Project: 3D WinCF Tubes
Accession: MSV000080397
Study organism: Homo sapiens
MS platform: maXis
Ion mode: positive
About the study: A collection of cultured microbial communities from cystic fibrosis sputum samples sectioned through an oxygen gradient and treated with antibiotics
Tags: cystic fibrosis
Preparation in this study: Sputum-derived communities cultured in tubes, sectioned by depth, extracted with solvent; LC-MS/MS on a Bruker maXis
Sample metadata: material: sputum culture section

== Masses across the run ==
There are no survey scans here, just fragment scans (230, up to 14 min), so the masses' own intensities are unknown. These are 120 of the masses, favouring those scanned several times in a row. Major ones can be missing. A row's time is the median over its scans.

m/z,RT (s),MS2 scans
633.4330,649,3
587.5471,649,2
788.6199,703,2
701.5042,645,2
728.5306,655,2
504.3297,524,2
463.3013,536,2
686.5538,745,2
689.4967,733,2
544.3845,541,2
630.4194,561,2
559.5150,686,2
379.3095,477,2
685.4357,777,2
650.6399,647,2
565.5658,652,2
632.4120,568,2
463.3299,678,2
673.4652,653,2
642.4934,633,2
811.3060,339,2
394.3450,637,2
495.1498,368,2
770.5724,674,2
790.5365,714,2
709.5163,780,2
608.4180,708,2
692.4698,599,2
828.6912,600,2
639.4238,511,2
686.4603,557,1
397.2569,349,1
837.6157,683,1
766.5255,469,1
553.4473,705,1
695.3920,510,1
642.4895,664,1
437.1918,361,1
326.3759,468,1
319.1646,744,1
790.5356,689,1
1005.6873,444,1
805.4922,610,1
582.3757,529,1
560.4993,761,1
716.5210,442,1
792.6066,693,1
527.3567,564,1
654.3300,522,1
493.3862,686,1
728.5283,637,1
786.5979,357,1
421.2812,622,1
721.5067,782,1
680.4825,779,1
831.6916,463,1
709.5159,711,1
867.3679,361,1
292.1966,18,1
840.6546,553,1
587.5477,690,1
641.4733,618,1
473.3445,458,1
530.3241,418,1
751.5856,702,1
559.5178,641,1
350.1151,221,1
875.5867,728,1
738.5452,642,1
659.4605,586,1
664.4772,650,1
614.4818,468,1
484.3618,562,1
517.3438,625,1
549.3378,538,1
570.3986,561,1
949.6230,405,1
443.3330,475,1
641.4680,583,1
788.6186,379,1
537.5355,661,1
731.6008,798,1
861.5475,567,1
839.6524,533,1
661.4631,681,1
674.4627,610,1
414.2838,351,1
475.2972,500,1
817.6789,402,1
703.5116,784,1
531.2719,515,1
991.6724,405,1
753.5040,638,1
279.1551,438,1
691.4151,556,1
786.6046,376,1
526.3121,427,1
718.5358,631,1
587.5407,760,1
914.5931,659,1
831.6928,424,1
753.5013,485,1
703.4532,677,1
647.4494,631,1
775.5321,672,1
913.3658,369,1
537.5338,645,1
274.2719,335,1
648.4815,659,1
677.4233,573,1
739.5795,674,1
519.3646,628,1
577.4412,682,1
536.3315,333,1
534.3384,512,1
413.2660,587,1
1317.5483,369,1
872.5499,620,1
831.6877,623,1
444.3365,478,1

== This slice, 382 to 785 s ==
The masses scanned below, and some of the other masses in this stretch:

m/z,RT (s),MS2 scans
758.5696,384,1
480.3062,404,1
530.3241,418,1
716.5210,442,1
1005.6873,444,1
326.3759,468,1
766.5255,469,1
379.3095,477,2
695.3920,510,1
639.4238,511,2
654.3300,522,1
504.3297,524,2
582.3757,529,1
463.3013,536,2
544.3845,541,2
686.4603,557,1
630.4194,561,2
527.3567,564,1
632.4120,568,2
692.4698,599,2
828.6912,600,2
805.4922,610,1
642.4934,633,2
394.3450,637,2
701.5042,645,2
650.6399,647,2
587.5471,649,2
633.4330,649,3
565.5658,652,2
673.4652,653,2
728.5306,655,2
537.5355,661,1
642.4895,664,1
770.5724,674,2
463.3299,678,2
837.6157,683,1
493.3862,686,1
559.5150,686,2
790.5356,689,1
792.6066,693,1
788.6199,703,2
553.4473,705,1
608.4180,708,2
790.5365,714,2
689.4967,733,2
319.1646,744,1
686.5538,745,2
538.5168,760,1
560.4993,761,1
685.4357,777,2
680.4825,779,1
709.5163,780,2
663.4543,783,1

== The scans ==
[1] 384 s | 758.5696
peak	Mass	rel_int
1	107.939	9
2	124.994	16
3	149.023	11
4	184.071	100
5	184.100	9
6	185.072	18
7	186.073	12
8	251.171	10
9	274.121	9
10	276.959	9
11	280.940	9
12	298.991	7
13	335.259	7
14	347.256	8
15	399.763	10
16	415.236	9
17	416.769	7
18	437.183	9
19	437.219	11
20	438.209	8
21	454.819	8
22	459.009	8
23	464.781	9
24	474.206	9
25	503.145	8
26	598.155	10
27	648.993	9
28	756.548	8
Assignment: Level 3: PC 34:2 | C42H80NO8P | [M+H]+.
Peaks:
m/z 149.023 C8H5O3+
m/z 335.259 C21H35O3+
m/z 347.256 C22H35O3+
m/z 415.236 C25H36O3P+

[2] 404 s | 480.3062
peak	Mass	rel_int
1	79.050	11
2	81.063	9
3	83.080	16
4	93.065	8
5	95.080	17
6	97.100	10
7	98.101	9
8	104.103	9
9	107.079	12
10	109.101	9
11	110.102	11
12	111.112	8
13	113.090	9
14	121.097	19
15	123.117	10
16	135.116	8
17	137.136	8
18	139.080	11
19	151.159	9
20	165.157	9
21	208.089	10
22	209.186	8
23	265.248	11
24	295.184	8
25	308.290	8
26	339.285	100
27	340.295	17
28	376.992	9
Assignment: Lipid: LPE 18:1 (C23H46NO7P, [M+H]+). Double-bond position and branching are not determined.
Peaks:
m/z 97.100 C7H13+
m/z 109.101 C8H13+
m/z 123.117 C9H15+
m/z 135.116 C10H15+
m/z 339.285 C21H39O3+

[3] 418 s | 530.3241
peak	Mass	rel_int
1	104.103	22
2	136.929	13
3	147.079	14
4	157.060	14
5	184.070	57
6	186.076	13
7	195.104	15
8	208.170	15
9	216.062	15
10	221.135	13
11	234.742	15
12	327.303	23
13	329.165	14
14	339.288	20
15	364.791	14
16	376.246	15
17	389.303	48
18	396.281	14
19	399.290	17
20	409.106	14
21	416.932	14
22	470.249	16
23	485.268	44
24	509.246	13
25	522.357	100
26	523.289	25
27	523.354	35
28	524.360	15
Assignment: The ion is best explained as C27H49NO7P+.
Peaks:
m/z 147.079 C10H11O+
m/z 208.170 C13H22NO+
m/z 216.062 C5H15NO6P+
m/z 327.303 C24H39+
m/z 339.288 C21H39O3+
m/z 376.246 C22H34NO4+
m/z 389.303 C25H41O3+
m/z 399.290 C26H39O3+
m/z 485.268 C25H42O7P+ (loss of C2H7N)

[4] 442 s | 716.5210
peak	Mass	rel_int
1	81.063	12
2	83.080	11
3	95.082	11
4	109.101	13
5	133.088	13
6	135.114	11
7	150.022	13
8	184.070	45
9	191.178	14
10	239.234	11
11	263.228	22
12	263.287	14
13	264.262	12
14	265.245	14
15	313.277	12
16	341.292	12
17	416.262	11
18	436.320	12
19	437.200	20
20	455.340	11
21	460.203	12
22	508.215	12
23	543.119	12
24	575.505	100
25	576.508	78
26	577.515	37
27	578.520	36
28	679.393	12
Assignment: Composition C39H75NO8P+; not identified further. Likely class: Glycerophospholipids.
Peaks:
m/z 109.101 C8H13+
m/z 191.178 C14H23+
m/z 239.234 C16H31O+
m/z 436.320 C22H47NO5P+
m/z 575.505 C37H67O4+
m/z 576.508 C33H71NO4P+
m/z 577.515 C37H69O4+

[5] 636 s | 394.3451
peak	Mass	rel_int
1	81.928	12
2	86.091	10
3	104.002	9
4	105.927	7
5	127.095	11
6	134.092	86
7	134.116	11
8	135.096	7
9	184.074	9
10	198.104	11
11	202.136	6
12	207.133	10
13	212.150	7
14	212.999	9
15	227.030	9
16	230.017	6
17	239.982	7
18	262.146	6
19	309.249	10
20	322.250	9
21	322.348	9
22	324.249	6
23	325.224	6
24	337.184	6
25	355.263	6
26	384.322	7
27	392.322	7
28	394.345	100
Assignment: Composition C28H44N+; not identified further. A better scan would help confirm this. Some main peaks are unassigned, so the spectrum may be mixed.

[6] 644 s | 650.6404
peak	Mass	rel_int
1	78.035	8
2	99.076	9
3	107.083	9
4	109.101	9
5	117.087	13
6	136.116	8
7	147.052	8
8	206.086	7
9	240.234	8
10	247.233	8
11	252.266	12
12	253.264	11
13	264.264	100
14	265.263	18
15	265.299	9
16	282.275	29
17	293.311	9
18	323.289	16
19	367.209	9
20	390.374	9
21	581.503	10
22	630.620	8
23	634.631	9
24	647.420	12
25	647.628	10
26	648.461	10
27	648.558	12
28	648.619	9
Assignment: Ion formula probably C42H84NO3+. Some main peaks are unassigned, so the spectrum may be mixed.

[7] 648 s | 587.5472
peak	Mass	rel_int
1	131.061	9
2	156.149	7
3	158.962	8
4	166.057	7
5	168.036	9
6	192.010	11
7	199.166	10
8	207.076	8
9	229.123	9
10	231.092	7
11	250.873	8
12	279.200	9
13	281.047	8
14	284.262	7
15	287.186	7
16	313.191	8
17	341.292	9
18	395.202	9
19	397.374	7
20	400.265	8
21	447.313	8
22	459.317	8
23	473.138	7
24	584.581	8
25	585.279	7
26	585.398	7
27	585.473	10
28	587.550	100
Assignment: Ion formula probably C36H72N2NaO2+. This ion alone may not settle the call.

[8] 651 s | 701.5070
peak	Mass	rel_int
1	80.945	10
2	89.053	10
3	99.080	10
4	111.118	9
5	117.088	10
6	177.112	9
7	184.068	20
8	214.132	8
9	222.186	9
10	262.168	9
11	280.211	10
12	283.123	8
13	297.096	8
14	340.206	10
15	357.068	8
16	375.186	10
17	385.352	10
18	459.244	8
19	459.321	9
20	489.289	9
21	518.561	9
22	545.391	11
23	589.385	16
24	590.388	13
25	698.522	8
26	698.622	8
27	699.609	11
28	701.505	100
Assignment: Ion formula probably C39H74O8P+. This ion alone may not settle the call.

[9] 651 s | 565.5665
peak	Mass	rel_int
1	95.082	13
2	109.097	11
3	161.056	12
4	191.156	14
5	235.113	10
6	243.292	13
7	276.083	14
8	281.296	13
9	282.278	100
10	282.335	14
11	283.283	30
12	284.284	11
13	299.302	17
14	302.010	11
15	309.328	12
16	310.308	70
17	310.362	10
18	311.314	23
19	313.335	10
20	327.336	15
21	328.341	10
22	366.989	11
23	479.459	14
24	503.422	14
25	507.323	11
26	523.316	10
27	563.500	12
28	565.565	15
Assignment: Ion formula probably C36H73N2O2+.

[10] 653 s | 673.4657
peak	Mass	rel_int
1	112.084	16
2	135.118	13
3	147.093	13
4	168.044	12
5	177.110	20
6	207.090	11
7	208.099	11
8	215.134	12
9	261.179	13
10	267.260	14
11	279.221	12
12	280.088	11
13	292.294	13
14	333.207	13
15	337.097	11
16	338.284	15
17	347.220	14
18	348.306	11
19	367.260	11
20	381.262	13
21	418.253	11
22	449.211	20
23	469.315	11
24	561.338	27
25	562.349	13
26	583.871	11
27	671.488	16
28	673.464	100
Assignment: Ion formula probably C40H65O8+. A better scan would help confirm this.

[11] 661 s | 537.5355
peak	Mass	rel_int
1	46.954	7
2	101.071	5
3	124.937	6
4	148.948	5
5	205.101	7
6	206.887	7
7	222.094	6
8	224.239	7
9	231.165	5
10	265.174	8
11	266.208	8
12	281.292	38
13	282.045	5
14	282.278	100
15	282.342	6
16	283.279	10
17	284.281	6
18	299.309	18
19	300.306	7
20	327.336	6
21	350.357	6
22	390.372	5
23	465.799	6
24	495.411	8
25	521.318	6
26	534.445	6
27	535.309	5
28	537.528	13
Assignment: Ion formula probably C34H69N2O2+.
Ranked candidates for C34H68N2O2 [M+H]+:
N-[2-(hexadecanoylamino)ethyl]hexadecanamide, CCCCCCCCCCCCCCCC(=O)NCCNC(=O)CCCCCCCCCCCCCCC (0.31)
2-hexyl-N-[2-(2-hexyldecanoylamino)ethyl]decanamide, CCCCCCCCC(CCCCCC)C(=O)NCCNC(=O)C(CCCCCC)CCCCCCCC (0.04)
not listed (0.65)
Peaks:
m/z 101.071 C4H9N2O+
m/z 281.292 C18H37N2+
m/z 282.278 C18H36NO+
m/z 327.336 C20H43N2O+
m/z 537.528 C34H69N2O2+ precursor

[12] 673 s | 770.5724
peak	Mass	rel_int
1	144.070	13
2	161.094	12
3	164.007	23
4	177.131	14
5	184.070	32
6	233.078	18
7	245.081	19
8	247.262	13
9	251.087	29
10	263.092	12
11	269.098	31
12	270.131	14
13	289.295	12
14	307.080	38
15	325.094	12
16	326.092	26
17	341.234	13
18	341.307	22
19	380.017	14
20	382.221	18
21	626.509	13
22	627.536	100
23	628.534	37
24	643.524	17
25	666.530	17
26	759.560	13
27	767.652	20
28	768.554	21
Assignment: Ion formula probably C43H81NO8P+.

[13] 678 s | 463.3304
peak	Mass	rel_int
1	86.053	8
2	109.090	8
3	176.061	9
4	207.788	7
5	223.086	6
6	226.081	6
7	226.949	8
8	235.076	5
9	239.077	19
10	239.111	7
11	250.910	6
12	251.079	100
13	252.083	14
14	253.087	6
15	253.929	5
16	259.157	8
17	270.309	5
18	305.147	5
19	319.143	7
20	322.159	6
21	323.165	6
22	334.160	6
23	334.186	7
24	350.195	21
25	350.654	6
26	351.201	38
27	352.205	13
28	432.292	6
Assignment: Ion formula probably C30H43N2O2+.
Ranked candidates for C30H42N2O2 [M+H]+:
1,4-bis(2-ethylhexylamino)anthracene-9,10-dione, CCCCC(CC)CNc1ccc(NCC(CC)CCCC)c2c1C(=O)c1ccccc1C2=O (0.14)
1,4-bis(octylamino)anthracene-9,10-dione, CCCCCCCCNc1ccc(NCCCCCCCC)c2c1C(=O)c1ccccc1C2=O (0.06)
1-(2-ethylhexylamino)-4-(octylamino)anthracene-9,10-dione, CCCCCCCCNc1ccc(NCC(CC)CCCC)c2c1C(=O)c1ccccc1C2=O (0.04)
1,5-bis(octylamino)anthracene-9,10-dione, CCCCCCCCNc1cccc2c1C(=O)c1cccc(NCCCCCCCC)c1C2=O (0.03)
not listed (0.73)
Peaks:
m/z 223.086 C14H11N2O+
m/z 235.076 C16H11O2+
m/z 251.079 C15H11N2O2+
m/z 432.292 C29H38NO2+ (loss of CH5N)

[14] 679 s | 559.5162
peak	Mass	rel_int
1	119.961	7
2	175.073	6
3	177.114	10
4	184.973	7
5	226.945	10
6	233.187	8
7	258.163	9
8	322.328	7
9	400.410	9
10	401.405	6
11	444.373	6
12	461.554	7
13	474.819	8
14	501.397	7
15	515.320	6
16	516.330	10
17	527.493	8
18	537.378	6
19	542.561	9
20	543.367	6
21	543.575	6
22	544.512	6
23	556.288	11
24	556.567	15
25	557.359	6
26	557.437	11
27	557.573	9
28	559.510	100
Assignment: Ion formula probably C34H68N2NaO2+. This ion alone may not settle the call.

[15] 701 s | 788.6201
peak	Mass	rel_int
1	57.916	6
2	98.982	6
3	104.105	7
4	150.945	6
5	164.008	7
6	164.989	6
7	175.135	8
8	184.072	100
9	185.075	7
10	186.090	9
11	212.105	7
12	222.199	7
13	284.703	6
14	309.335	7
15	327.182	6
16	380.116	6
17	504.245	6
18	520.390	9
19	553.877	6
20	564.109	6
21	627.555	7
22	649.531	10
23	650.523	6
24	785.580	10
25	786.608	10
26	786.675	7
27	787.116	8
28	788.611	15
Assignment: [M+H]+ of PC 36:1, C44H86NO8P (rule-based lipid annotation).
Peaks:
m/z 186.090 C12H12NO+
m/z 788.611 C44H87NO8P+ precursor

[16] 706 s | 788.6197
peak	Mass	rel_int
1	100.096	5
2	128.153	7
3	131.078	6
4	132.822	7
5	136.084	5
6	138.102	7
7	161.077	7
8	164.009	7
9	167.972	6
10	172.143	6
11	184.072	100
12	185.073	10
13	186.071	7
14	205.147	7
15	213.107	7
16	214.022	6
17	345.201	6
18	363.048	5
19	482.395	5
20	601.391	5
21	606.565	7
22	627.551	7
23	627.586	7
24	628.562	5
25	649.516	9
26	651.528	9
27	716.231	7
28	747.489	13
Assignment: [M+H]+ of PC 36:1, C44H86NO8P (rule-based lipid annotation).
Peaks:
m/z 164.009 C4H7NO4P+
m/z 345.201 C14H34O7P+
m/z 482.395 C25H57NO5P+
m/z 628.562 C41H74NO3+
m/z 649.516 C36H74O7P+

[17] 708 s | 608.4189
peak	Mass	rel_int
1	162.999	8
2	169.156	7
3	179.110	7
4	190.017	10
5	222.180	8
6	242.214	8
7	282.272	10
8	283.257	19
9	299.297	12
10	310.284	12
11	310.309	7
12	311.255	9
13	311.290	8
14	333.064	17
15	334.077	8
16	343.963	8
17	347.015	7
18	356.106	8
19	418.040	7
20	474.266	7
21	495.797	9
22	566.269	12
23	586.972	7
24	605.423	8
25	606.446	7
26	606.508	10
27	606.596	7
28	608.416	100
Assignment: Ion formula probably C38H55N3NaO2+. This ion alone may not settle the call.

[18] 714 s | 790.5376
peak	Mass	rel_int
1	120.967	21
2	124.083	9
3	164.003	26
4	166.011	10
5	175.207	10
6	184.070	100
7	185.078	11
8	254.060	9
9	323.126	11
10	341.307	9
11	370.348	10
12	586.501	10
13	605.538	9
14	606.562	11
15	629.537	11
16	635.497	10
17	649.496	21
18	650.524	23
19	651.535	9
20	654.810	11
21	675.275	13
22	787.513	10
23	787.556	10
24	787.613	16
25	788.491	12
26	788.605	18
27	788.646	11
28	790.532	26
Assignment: Ion formula probably C45H77NO8P+.

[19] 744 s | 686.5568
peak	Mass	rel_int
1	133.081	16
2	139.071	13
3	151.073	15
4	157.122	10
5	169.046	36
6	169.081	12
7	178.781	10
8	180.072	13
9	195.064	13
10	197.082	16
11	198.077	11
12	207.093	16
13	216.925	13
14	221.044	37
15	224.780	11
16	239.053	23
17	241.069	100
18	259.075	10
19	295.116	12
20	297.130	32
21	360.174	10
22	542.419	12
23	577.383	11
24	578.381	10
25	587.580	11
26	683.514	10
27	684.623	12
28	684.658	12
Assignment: Ion formula probably C39H76NO8+. A better scan would help confirm this.
Peaks:
m/z 157.122 C9H17O2+
m/z 195.064 C10H11O4+
m/z 197.082 C10H13O4+
m/z 221.044 C11H9O5+
m/z 239.053 C11H11O6+
m/z 241.069 C11H13O6+
m/z 295.116 C15H19O6+
m/z 297.130 C15H21O6+

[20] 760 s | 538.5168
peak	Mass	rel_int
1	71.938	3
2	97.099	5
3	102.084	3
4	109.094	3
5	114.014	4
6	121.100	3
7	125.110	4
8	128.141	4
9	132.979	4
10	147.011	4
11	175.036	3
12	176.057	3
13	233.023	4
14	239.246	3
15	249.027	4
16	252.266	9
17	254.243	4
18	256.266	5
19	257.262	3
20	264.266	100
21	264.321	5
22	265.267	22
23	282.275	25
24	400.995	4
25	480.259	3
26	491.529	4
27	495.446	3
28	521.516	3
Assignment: Cer 18:1;O2/16:0, C34H67NO3, [M+H]+; ceramide by its class-specific fragments.
Peaks:
m/z 252.266 C17H34N+
m/z 264.266 C18H34N+

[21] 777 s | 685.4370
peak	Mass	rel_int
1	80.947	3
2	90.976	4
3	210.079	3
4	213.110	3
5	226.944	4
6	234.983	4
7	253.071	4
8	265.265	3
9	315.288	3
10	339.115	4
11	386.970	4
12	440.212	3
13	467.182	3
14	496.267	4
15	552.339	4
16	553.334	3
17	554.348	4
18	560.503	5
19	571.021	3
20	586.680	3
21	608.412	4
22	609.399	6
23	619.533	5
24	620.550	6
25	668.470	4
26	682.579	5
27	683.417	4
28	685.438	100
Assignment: Composition C42H63NaO4P+; not identified further. This ion alone may not settle the call.

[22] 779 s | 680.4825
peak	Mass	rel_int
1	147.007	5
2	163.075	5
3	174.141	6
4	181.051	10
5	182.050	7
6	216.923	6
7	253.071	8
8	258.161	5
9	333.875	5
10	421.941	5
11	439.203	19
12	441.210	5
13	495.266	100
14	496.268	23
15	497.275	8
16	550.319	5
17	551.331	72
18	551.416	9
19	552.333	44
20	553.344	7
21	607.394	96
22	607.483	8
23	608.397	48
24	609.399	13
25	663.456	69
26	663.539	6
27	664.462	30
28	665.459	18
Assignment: [M+NH4]+ of C42H63O4P, probably Tris(2,4-di-tert-butylphenyl)phosphate, CC(C)(C)c1ccc(OP(=O)(Oc2ccc(C(C)(C)C)cc2C(C)(C)C)Oc2ccc(C(C)(C)C)cc2C(C)(C)C)c(C(C)(C)C)c1. Likely class: Organic phosphoric acids and derivatives.
Ranked candidates for C42H63O4P [M+NH4]+:
Tris(2,4-di-tert-butylphenyl)phosphate, CC(C)(C)c1ccc(OP(=O)(Oc2ccc(C(C)(C)C)cc2C(C)(C)C)Oc2ccc(C(C)(C)C)cc2C(C)(C)C)c(C(C)(C)C)c1 (0.80)
not listed (0.20)
Peaks:
m/z 439.203 C26H32O4P+
m/z 495.266 C30H40O4P+
m/z 551.331 C34H48O4P+
m/z 553.344 C34H50O4P+
m/z 607.394 C38H56O4P+ (loss of C4H11N)
m/z 663.456 C42H64O4P+ (loss of NH3)

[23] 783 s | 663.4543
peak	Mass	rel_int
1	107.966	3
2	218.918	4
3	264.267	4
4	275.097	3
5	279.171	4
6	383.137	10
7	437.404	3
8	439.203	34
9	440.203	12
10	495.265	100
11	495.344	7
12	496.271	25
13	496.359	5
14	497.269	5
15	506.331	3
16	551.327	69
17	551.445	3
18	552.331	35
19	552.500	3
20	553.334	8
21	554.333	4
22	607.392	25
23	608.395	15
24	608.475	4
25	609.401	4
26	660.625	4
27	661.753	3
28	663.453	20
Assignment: Elutes with scan 22, and the two masses fit one molecule, C42H63O4P, as [M+NH4]+ there and [M+H]+ here. Formula C42H63O4P, ion [M+H]+. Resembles Tris(2,4-di-tert-butylphenyl)phosphate (CC(C)(C)c1ccc(OP(=O)(Oc2ccc(C(C)(C)C)cc2C(C)(C)C)Oc2ccc(C(C)(C)C)cc2C(C)(C)C)c(C(C)(C)C)c1) but not peak for peak; possibly an isomer.
Peaks:
m/z 383.137 C22H24O4P+
m/z 439.203 C26H32O4P+
m/z 495.265 C30H40O4P+
m/z 551.327 C34H48O4P+
m/z 607.392 C38H56O4P+ (loss of C4H8)
m/z 663.453 C42H64O4P+ precursor

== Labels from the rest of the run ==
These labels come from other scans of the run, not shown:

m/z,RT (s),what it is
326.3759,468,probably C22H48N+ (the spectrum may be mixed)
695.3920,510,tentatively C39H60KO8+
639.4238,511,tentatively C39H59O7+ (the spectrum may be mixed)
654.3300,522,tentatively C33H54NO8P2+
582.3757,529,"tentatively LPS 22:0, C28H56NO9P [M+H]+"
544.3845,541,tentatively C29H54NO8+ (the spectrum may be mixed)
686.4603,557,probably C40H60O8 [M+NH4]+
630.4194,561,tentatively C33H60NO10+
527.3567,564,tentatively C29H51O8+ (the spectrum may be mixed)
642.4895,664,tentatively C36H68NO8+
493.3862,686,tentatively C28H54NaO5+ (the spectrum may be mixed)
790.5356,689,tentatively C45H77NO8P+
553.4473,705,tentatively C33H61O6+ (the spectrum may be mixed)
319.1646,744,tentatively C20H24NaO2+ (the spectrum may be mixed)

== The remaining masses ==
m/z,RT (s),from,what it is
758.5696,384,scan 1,"PC 34:2, C42H80NO8P [M+H]+"
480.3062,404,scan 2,"LPE 18:1, C23H46NO7P [M+H]+"
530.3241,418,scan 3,C27H49NO7P+
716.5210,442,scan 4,C39H75NO8P+
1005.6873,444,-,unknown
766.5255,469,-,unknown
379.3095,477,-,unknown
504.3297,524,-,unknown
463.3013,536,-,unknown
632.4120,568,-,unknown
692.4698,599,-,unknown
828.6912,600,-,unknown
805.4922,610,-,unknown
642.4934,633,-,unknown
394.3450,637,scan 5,probably C28H44N+ (the spectrum may be mixed)
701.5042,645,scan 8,tentatively C39H74O8P+
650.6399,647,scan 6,tentatively C42H84NO3+ (the spectrum may be mixed)
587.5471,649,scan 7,tentatively C36H72N2NaO2+
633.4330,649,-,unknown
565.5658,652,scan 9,tentatively C36H73N2O2+
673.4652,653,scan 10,tentatively C40H65O8+
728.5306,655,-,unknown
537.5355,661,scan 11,tentatively C34H69N2O2+
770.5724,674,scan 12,tentatively C43H81NO8P+
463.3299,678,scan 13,tentatively C30H43N2O2+
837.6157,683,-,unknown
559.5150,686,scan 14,tentatively C34H68N2NaO2+
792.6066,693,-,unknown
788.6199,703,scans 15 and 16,"PC 36:1, C44H86NO8P [M+H]+"
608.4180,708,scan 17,tentatively C38H55N3NaO2+
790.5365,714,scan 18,tentatively C45H77NO8P+
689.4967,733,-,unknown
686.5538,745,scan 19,tentatively C39H76NO8+
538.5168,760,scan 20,"Cer 18:1;O2/16:0, C34H67NO3 [M+H]+"
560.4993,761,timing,probably [M+Na]+ of the molecule that gives 538.5168 (Cer 18:1;O2/16:0)
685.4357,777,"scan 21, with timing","probably [M+Na]+ of the molecule that gives 680.4825 (likely Tris(2,4-di-tert-butylphenyl)phosphate), usually a lab contaminant"
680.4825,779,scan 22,"likely Tris(2,4-di-tert-butylphenyl)phosphate, C42H63O4P [M+NH4]+, usually a lab contaminant"
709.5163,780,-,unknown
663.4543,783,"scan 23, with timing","probably [M+H]+ of the molecule that gives 680.4825 (likely Tris(2,4-di-tert-butylphenyl)phosphate), usually a lab contaminant"

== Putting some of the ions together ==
- At 760 s, 2 masses probably come from one molecule, Cer 18:1;O2/16:0 (C34H67NO3): 538.5168 [M+H]+ and 560.4993 [M+Na]+.
- At 779 s, 3 masses probably come from one molecule, likely Tris(2,4-di-tert-butylphenyl)phosphate (C42H63O4P), usually a lab contaminant: 680.4825 [M+NH4]+, 663.4543 [M+H]+ and 685.4357 [M+Na]+.